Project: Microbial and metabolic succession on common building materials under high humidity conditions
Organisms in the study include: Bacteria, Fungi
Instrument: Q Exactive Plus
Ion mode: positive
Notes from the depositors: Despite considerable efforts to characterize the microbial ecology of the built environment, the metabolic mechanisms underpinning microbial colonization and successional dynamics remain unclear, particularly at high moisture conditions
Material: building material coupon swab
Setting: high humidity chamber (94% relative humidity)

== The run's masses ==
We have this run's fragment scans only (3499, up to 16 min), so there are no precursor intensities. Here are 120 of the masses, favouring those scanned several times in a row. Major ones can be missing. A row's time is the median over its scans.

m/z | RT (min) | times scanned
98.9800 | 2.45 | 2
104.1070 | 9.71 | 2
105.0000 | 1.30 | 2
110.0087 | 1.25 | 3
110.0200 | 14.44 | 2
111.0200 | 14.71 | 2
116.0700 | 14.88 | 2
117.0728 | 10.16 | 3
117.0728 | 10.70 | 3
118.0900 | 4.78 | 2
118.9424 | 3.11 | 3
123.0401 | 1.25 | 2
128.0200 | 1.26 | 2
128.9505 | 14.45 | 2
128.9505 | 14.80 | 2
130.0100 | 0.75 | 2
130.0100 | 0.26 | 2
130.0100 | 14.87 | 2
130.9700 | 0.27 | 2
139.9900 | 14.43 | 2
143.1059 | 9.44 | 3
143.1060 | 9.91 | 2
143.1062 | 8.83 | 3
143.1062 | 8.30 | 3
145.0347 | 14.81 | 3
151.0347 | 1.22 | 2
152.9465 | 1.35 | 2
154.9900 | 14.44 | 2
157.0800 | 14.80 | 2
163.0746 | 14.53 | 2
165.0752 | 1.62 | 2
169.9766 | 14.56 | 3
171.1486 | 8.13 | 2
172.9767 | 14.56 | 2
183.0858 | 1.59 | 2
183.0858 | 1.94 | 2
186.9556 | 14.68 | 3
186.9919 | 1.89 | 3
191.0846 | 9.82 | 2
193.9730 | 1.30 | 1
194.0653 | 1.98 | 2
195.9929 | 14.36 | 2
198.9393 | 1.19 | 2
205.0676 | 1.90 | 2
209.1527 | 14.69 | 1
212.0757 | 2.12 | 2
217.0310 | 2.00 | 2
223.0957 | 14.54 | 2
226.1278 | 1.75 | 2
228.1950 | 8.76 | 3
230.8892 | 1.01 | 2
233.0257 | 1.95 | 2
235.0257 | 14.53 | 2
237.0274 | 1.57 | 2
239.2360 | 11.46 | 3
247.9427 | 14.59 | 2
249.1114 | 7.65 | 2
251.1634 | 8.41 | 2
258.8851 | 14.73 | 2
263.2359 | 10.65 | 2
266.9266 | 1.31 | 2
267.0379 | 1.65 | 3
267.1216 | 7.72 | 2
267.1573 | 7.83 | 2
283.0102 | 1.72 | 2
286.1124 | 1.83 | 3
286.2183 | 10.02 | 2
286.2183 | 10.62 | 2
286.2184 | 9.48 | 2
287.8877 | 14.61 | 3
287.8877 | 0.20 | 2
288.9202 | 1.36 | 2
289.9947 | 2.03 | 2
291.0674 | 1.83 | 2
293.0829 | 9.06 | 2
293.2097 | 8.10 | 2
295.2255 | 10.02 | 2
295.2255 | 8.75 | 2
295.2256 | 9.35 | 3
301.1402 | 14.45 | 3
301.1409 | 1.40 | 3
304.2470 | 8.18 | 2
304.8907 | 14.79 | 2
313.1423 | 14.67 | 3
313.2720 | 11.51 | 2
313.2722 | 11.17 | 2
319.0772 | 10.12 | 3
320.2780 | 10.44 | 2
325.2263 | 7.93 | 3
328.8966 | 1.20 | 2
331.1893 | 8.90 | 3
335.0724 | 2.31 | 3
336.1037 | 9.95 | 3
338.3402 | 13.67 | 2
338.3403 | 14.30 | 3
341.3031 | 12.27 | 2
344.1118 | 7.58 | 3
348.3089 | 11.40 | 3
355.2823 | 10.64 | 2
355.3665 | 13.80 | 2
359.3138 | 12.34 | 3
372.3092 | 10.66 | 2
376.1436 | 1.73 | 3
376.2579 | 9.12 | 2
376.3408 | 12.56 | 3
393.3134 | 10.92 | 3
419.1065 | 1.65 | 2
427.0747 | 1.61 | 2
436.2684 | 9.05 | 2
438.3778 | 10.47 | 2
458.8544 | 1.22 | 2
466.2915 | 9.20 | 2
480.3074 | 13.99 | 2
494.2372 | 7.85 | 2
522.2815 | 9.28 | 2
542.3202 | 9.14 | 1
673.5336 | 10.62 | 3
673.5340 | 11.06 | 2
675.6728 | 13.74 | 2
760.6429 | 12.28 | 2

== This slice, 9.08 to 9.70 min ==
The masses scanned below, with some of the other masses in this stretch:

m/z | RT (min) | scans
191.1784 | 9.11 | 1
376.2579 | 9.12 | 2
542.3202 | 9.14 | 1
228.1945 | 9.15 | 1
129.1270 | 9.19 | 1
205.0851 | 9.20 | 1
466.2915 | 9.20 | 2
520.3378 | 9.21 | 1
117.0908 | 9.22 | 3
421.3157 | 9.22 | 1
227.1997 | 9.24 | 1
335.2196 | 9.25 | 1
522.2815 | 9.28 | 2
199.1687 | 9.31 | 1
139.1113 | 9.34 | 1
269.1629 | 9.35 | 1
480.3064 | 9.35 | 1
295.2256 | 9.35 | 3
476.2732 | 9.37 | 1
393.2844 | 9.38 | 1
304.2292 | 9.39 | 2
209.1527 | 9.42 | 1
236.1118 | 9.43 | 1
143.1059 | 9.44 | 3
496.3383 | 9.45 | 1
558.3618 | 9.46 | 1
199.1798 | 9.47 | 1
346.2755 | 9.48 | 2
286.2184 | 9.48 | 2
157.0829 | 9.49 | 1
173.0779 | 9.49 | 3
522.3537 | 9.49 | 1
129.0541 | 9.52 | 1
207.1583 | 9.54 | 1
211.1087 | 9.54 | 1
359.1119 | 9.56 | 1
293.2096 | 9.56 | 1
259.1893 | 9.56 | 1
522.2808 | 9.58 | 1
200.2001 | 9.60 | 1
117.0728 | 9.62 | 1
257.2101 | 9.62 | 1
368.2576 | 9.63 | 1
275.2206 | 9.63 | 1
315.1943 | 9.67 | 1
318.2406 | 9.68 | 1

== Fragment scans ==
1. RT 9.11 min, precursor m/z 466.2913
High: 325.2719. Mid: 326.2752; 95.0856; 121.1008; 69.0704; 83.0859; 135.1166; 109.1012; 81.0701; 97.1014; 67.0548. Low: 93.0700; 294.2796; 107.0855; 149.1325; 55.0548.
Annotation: Lipid: LPE 17:1 (C22H44NO7P, [M+H]+). Double-bond position and branching are not determined.
Peak assignments:
- 67.0548 C5H7+
- 69.0704 C5H9+
- 81.0701 C6H9+
- 83.0859 C6H11+
- 95.0856 C7H11+
- 97.1014 C7H13+
- 109.1012 C8H13+
- 121.1008 C9H13+
- 135.1166 C10H15+

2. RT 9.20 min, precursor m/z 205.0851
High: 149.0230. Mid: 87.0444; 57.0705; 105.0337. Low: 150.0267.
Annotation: Composition C12H13O3+; not identified further. (p = 1.00).
Peak assignments:
- 57.0705 C4H9+
- 87.0444 C4H7O2+
- 105.0337 C7H5O+
- 149.0230 C8H5O3+ loss of C4H8

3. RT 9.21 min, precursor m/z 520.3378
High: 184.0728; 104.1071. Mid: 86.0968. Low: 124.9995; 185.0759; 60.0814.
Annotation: LPC 18:2, C26H50NO7P, [M+H]+; lysophosphatidylcholine by its class-specific fragments.
Peak assignments:
- 86.0968 C5H12N+
- 104.1071 C5H14NO+
- 184.0728 C5H15NO4P+

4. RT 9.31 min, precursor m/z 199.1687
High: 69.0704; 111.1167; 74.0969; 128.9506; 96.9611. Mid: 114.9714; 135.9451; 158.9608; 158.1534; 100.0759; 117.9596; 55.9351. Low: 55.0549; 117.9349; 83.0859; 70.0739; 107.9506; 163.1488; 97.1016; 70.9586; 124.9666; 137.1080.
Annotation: Composition C12H23O2+; not identified further. Some main peaks are unassigned, so the spectrum may be mixed.

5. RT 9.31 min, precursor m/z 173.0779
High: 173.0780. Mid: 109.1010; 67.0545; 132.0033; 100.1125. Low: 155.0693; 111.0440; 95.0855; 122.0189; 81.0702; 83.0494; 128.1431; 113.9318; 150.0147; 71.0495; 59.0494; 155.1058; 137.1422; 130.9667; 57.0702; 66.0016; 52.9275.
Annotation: Ion formula probably C6H14NaO4+.

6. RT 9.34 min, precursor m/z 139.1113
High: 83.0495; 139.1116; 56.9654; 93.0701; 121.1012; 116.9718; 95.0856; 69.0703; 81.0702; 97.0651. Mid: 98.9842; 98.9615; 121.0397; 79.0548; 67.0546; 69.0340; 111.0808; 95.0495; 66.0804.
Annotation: Composition C9H15O+; not identified further. (p = 1.00).
Ranked candidates for C9H14O [M+H]+:
- 2,4-Nonadienal, CCCCC=CC=CC=O: 14%
- Isophorone, CC1=CC(=O)CC(C)(C)C1: 10%
- CC(C)C1C=CC(=O)CC1: 4%
- not listed: 72%
Peak assignments:
- 67.0546 C5H7+ loss of C4H8O
- 69.0340 C4H5O+ loss of C5H10
- 69.0703 C5H9+ loss of C4H6O
- 79.0548 C6H7+ loss of C3H8O
- 81.0702 C6H9+ loss of C3H6O
- 83.0495 C5H7O+ loss of C4H8
- 93.0701 C7H9+ loss of C2H6O
- 95.0495 C6H7O+ loss of C3H8
- 95.0856 C7H11+ loss of C2H4O
- 97.0651 C6H9O+ loss of C3H6
- 111.0808 C7H11O+ loss of C2H4
- 121.1012 C9H13+ loss of H2O
- 139.1116 C9H15O+ (precursor)

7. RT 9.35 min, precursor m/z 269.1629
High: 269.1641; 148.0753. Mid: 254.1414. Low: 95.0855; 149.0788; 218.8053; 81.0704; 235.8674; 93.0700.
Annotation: Michler`s ketone, CN(C)c1ccc(C(=O)c2ccc(N(C)C)cc2)cc1; C17H20N2O, [M+H]+. No standard was run. (p = 0.96). Likely class: Benzene and substituted derivatives.
Ranked candidates for C17H20N2O [M+H]+:
- Michler`s ketone, CN(C)c1ccc(C(=O)c2ccc(N(C)C)cc2)cc1: 96%
- not listed: 4%
Peak assignments:
- 95.0855 C7H11+
- 148.0753 C9H10NO+
- 254.1414 C16H18N2O+•
- 269.1641 C17H21N2O+ (precursor)

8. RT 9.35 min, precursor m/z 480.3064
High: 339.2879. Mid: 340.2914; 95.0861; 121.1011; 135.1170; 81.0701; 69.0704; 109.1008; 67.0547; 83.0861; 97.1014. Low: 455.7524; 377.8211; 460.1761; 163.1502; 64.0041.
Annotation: LPE 18:1, C23H46NO7P, [M+H]+; lysophosphatidylethanolamine by its class-specific fragments.
Peak assignments:
- 67.0547 C5H7+
- 69.0704 C5H9+
- 81.0701 C6H9+
- 83.0861 C6H11+
- 95.0861 C7H11+
- 97.1014 C7H13+
- 109.1008 C8H13+
- 121.1011 C9H13+
- 135.1170 C10H15+
- 339.2879 C21H39O3+

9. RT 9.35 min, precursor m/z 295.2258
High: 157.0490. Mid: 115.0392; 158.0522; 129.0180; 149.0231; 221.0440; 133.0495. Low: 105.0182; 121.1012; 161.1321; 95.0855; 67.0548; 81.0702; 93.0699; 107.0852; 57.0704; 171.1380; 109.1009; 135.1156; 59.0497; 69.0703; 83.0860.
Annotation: Composition C18H31O3+; not identified further. This scan alone may not settle the call. Some main peaks are unassigned, so the spectrum may be mixed.

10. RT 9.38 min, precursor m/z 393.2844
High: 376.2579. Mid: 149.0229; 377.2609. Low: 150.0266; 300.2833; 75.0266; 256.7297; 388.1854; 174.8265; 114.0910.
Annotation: Ion formula probably C21H37N4O3+. (p = 0.64).
Ranked candidates for C21H33N3O3 [M+NH4]+:
- CC(C)(C)C(=O)Nc1cc(NC(=O)C(C)(C)C)cc(NC(=O)C(C)(C)C)c1: 25%
- not listed: 75%
Peak assignments:
- 149.0229 C8H5O3+
- 376.2579 C21H34N3O3+ loss of NH3

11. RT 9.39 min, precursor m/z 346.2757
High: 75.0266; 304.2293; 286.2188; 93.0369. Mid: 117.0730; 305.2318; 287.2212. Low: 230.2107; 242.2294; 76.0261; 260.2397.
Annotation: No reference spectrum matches. Ranked ion formulas (unconfirmed): C19H40NO2S+ 0.13. Precursor loses C3H6 to 304.2293.

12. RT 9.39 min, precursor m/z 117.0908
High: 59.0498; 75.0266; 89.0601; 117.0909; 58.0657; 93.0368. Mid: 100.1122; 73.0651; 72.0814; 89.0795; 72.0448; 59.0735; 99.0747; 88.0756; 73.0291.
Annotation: Ion formula probably C6H13O2+.

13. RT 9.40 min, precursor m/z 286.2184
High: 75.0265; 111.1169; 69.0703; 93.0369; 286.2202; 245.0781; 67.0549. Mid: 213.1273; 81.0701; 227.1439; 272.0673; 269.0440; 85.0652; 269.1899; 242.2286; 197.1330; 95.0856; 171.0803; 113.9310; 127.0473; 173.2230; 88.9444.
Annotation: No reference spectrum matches. Ranked ion formulas (unconfirmed): C16H32NOS+ 0.58. If right, neutral C16H31NOS, [M+H]+. If C16H32NOS+: peaks explained: 111.1169 C8H15+, 95.0856 C7H11+, 93.0369 C3H9OS+, 85.0652 C5H9O+, 81.0701 C6H9+, 75.0265 C3H7S+, 69.0703 C5H9+, 67.0549 C5H7+.

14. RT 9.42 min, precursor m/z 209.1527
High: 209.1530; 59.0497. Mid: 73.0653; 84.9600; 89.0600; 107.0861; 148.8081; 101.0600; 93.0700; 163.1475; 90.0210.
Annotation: Likely formula C13H20O2 ([M+H]+, ion C13H21O2+). (p = 0.93).
Ranked candidates for C13H20O2 [M+H]+:
- CC(C)(C(=O)O)C1=CCC2CC1C2(C)C: 6%
- methyl 2-methyladamantane-2-carboxylate, COC(=O)C1(C)C2CC3CC(C2)CC1C3: 5%
- methyl 8-methyltricyclo[5.2.1.02,6]decane-8-carboxylate, COC(=O)C1(C)CC2CC1C1CCCC21: 4%
- COC(=O)C(C)(C)C1=CCC(C)(C)C=C1: 3%
- not listed: 82%
Peak assignments:
- 59.0497 C3H7O+
- 73.0653 C4H9O+
- 93.0700 C7H9+
- 101.0600 C5H9O2+
- 107.0861 C8H11+
- 163.1475 C12H19+ loss of CH2O2
- 209.1530 C13H21O2+ (precursor)

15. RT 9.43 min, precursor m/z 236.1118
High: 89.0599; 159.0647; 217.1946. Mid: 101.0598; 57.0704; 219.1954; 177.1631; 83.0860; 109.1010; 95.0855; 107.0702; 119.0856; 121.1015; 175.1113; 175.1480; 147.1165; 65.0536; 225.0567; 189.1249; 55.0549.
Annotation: Composition C9H18NO6+; not identified further. (p = 0.91).
Ranked candidates for C9H14O6 [M+NH4]+:
- triacetin, CC(=O)OCC(COC(C)=O)OC(C)=O: 17%
- not listed: 83%
Peak assignments:
- 55.0549 C4H7+
- 57.0704 C4H9+
- 83.0860 C6H11+
- 89.0599 C4H9O2+
- 95.0855 C7H11+
- 101.0598 C5H9O2+
- 107.0702 C4H11O3+
- 109.1010 C8H13+
- 159.0647 C7H11O4+ loss of C2H7NO2

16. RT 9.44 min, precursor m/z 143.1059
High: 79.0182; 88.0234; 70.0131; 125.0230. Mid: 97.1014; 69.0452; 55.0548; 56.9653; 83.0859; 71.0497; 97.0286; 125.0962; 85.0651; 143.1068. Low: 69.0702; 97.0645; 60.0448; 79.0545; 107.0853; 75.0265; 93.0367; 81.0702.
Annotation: Likely formula C8H14O2 ([M+H]+, ion C8H15O2+). Some main peaks are unassigned, so the spectrum may be mixed.

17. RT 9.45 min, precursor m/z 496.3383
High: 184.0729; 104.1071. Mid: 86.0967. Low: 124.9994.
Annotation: [M+H]+ of LPC 16:0, C24H50NO7P (rule-based lipid annotation).
Peak assignments:
- 86.0967 C5H12N+
- 104.1071 C5H14NO+
- 184.0729 C5H15NO4P+

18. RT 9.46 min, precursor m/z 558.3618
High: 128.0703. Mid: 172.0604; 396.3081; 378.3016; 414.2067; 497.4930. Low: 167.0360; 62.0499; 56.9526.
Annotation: Likely formula C29H51NO9 ([M+H]+, ion C29H52NO9+). (p = 0.97). Likely class: Fatty Acyls.
Peak assignments:
- 128.0703 C6H10NO2+
- 172.0604 C7H10NO4+
- 378.3016 C23H40NO3+

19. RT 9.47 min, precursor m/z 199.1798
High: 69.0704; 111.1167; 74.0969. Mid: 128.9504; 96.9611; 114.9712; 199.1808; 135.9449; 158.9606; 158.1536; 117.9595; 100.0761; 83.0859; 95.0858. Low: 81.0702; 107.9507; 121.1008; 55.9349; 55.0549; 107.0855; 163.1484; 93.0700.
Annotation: Ion formula probably C11H23N2O+. Another ion of the same compound would help confirm this. (p = 0.84).
Peak assignments:
- 69.0704 C5H9+
- 74.0969 C4H12N+
- 81.0702 C6H9+
- 83.0859 C6H11+
- 95.0858 C7H11+
- 100.0761 C5H10NO+ loss of C6H13N
- 111.1167 C8H15+ loss of C3H8N2O
- 158.1536 C9H20NO+ loss of C2H3N
- 199.1808 C11H23N2O+ (precursor)

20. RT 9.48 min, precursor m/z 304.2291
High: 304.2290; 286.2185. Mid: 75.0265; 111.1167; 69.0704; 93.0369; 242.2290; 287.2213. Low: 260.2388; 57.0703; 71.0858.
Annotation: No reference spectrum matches. Ranked ion formulas (unconfirmed): C16H34NO2S+ 0.56. If right, neutral C16H33NO2S, [M+H]+. If C16H34NO2S+: peaks explained: 286.2185 C16H32NOS+, 111.1167 C8H15+, 93.0369 C3H9OS+, 75.0265 C3H7S+, 69.0704 C5H9+. Precursor loses H2O to 286.2185.

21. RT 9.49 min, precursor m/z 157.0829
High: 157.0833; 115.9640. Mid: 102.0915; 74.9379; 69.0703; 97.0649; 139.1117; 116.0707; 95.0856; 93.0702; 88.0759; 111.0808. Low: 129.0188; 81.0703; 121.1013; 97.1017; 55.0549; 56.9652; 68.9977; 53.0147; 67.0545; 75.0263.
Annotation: Ion formula probably C6H14NaO3+. Another ion of the same compound would help confirm this. Some main peaks are unassigned, so the spectrum may be mixed.

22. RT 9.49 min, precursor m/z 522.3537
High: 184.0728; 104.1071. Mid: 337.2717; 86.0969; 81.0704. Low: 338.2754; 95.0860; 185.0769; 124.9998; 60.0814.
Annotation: Level 3: LPC 18:1 | C26H52NO7P | [M+H]+. The chain is known only by its carbons and double bonds.
Peak assignments:
- 81.0704 C6H9+
- 86.0969 C5H12N+
- 95.0860 C7H11+
- 104.1071 C5H14NO+
- 184.0728 C5H15NO4P+

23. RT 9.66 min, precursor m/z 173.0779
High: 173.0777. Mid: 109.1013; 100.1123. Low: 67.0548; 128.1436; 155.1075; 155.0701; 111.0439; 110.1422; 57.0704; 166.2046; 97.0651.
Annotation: Ion formula probably C6H14NaO4+. This scan alone may not settle the call.

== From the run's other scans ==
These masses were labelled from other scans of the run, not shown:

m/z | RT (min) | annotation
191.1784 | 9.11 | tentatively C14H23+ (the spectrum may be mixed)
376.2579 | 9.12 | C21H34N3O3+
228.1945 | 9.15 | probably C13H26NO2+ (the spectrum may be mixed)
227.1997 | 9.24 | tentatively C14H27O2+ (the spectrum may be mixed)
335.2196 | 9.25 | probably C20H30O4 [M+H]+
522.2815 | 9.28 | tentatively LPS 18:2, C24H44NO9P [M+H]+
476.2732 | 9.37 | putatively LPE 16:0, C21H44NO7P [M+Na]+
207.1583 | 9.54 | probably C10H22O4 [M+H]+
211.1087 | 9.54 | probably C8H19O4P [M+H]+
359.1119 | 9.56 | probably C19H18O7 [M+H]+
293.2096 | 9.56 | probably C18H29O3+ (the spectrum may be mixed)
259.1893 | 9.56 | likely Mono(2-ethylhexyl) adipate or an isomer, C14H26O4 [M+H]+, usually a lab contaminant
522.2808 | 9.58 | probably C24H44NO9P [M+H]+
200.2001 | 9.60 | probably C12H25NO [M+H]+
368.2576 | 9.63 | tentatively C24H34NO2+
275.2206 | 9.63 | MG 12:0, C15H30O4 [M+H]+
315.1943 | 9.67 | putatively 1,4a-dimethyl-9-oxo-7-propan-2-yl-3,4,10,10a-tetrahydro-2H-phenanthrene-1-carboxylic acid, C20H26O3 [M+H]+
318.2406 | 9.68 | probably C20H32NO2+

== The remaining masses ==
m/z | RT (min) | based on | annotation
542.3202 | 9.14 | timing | probably [M+Na]+ of the molecule that gives 520.3378 (LPC 18:2)
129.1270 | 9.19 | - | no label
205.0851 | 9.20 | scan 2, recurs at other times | C12H13O3+ (perhaps background, or a peak's tail)
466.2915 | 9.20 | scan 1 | LPE 17:1, C22H44NO7P [M+H]+
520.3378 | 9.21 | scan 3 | LPC 18:2, C26H50NO7P [M+H]+
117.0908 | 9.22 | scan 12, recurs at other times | tentatively C6H13O2+ (perhaps background, or a peak's tail)
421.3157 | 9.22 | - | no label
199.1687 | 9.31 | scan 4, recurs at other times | probably C12H23O2+ (the spectrum may be mixed) (perhaps background, or a peak's tail)
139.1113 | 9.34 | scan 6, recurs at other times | C9H15O+ (perhaps background, or a peak's tail)
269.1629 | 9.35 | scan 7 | Michler`s ketone, C17H20N2O [M+H]+, usually a lab contaminant
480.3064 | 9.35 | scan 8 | LPE 18:1, C23H46NO7P [M+H]+
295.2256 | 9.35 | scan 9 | probably C18H31O3+ (the spectrum may be mixed)
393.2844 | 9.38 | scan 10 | tentatively C21H37N4O3+
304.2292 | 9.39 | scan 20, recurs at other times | no label (perhaps background, or a peak's tail)
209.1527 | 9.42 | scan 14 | probably C13H20O2 [M+H]+
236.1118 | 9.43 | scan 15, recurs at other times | C9H18NO6+ (perhaps background, or a peak's tail)
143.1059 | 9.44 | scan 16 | probably C8H14O2 [M+H]+ (the spectrum may be mixed)
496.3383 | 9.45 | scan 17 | LPC 16:0, C24H50NO7P [M+H]+
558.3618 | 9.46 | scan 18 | probably C29H51NO9 [M+H]+
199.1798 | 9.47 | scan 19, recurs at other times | tentatively C11H23N2O+ (perhaps background, or a peak's tail)
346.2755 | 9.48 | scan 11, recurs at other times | no label (perhaps background, or a peak's tail)
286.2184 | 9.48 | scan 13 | no label
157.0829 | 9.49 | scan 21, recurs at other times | tentatively C6H14NaO3+ (the spectrum may be mixed) (perhaps background, or a peak's tail)
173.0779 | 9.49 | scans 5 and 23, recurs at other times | tentatively C6H14NaO4+ (perhaps background, or a peak's tail)
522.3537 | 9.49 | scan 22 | LPC 18:1, C26H52NO7P [M+H]+
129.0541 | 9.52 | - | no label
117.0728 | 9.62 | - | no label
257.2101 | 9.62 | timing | probably [M+H-H2O]+ of the molecule that gives 275.2206 (MG 12:0)

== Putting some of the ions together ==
- At 9.21 min, 2 masses probably come from one molecule, LPC 18:2 (C26H50NO7P): 520.3378 [M+H]+ and 542.3202 [M+Na]+.
- At 9.63 min, 2 masses probably come from one molecule, MG 12:0 (C15H30O4): 275.2206 [M+H]+ and 257.2101 [M+H-H2O]+.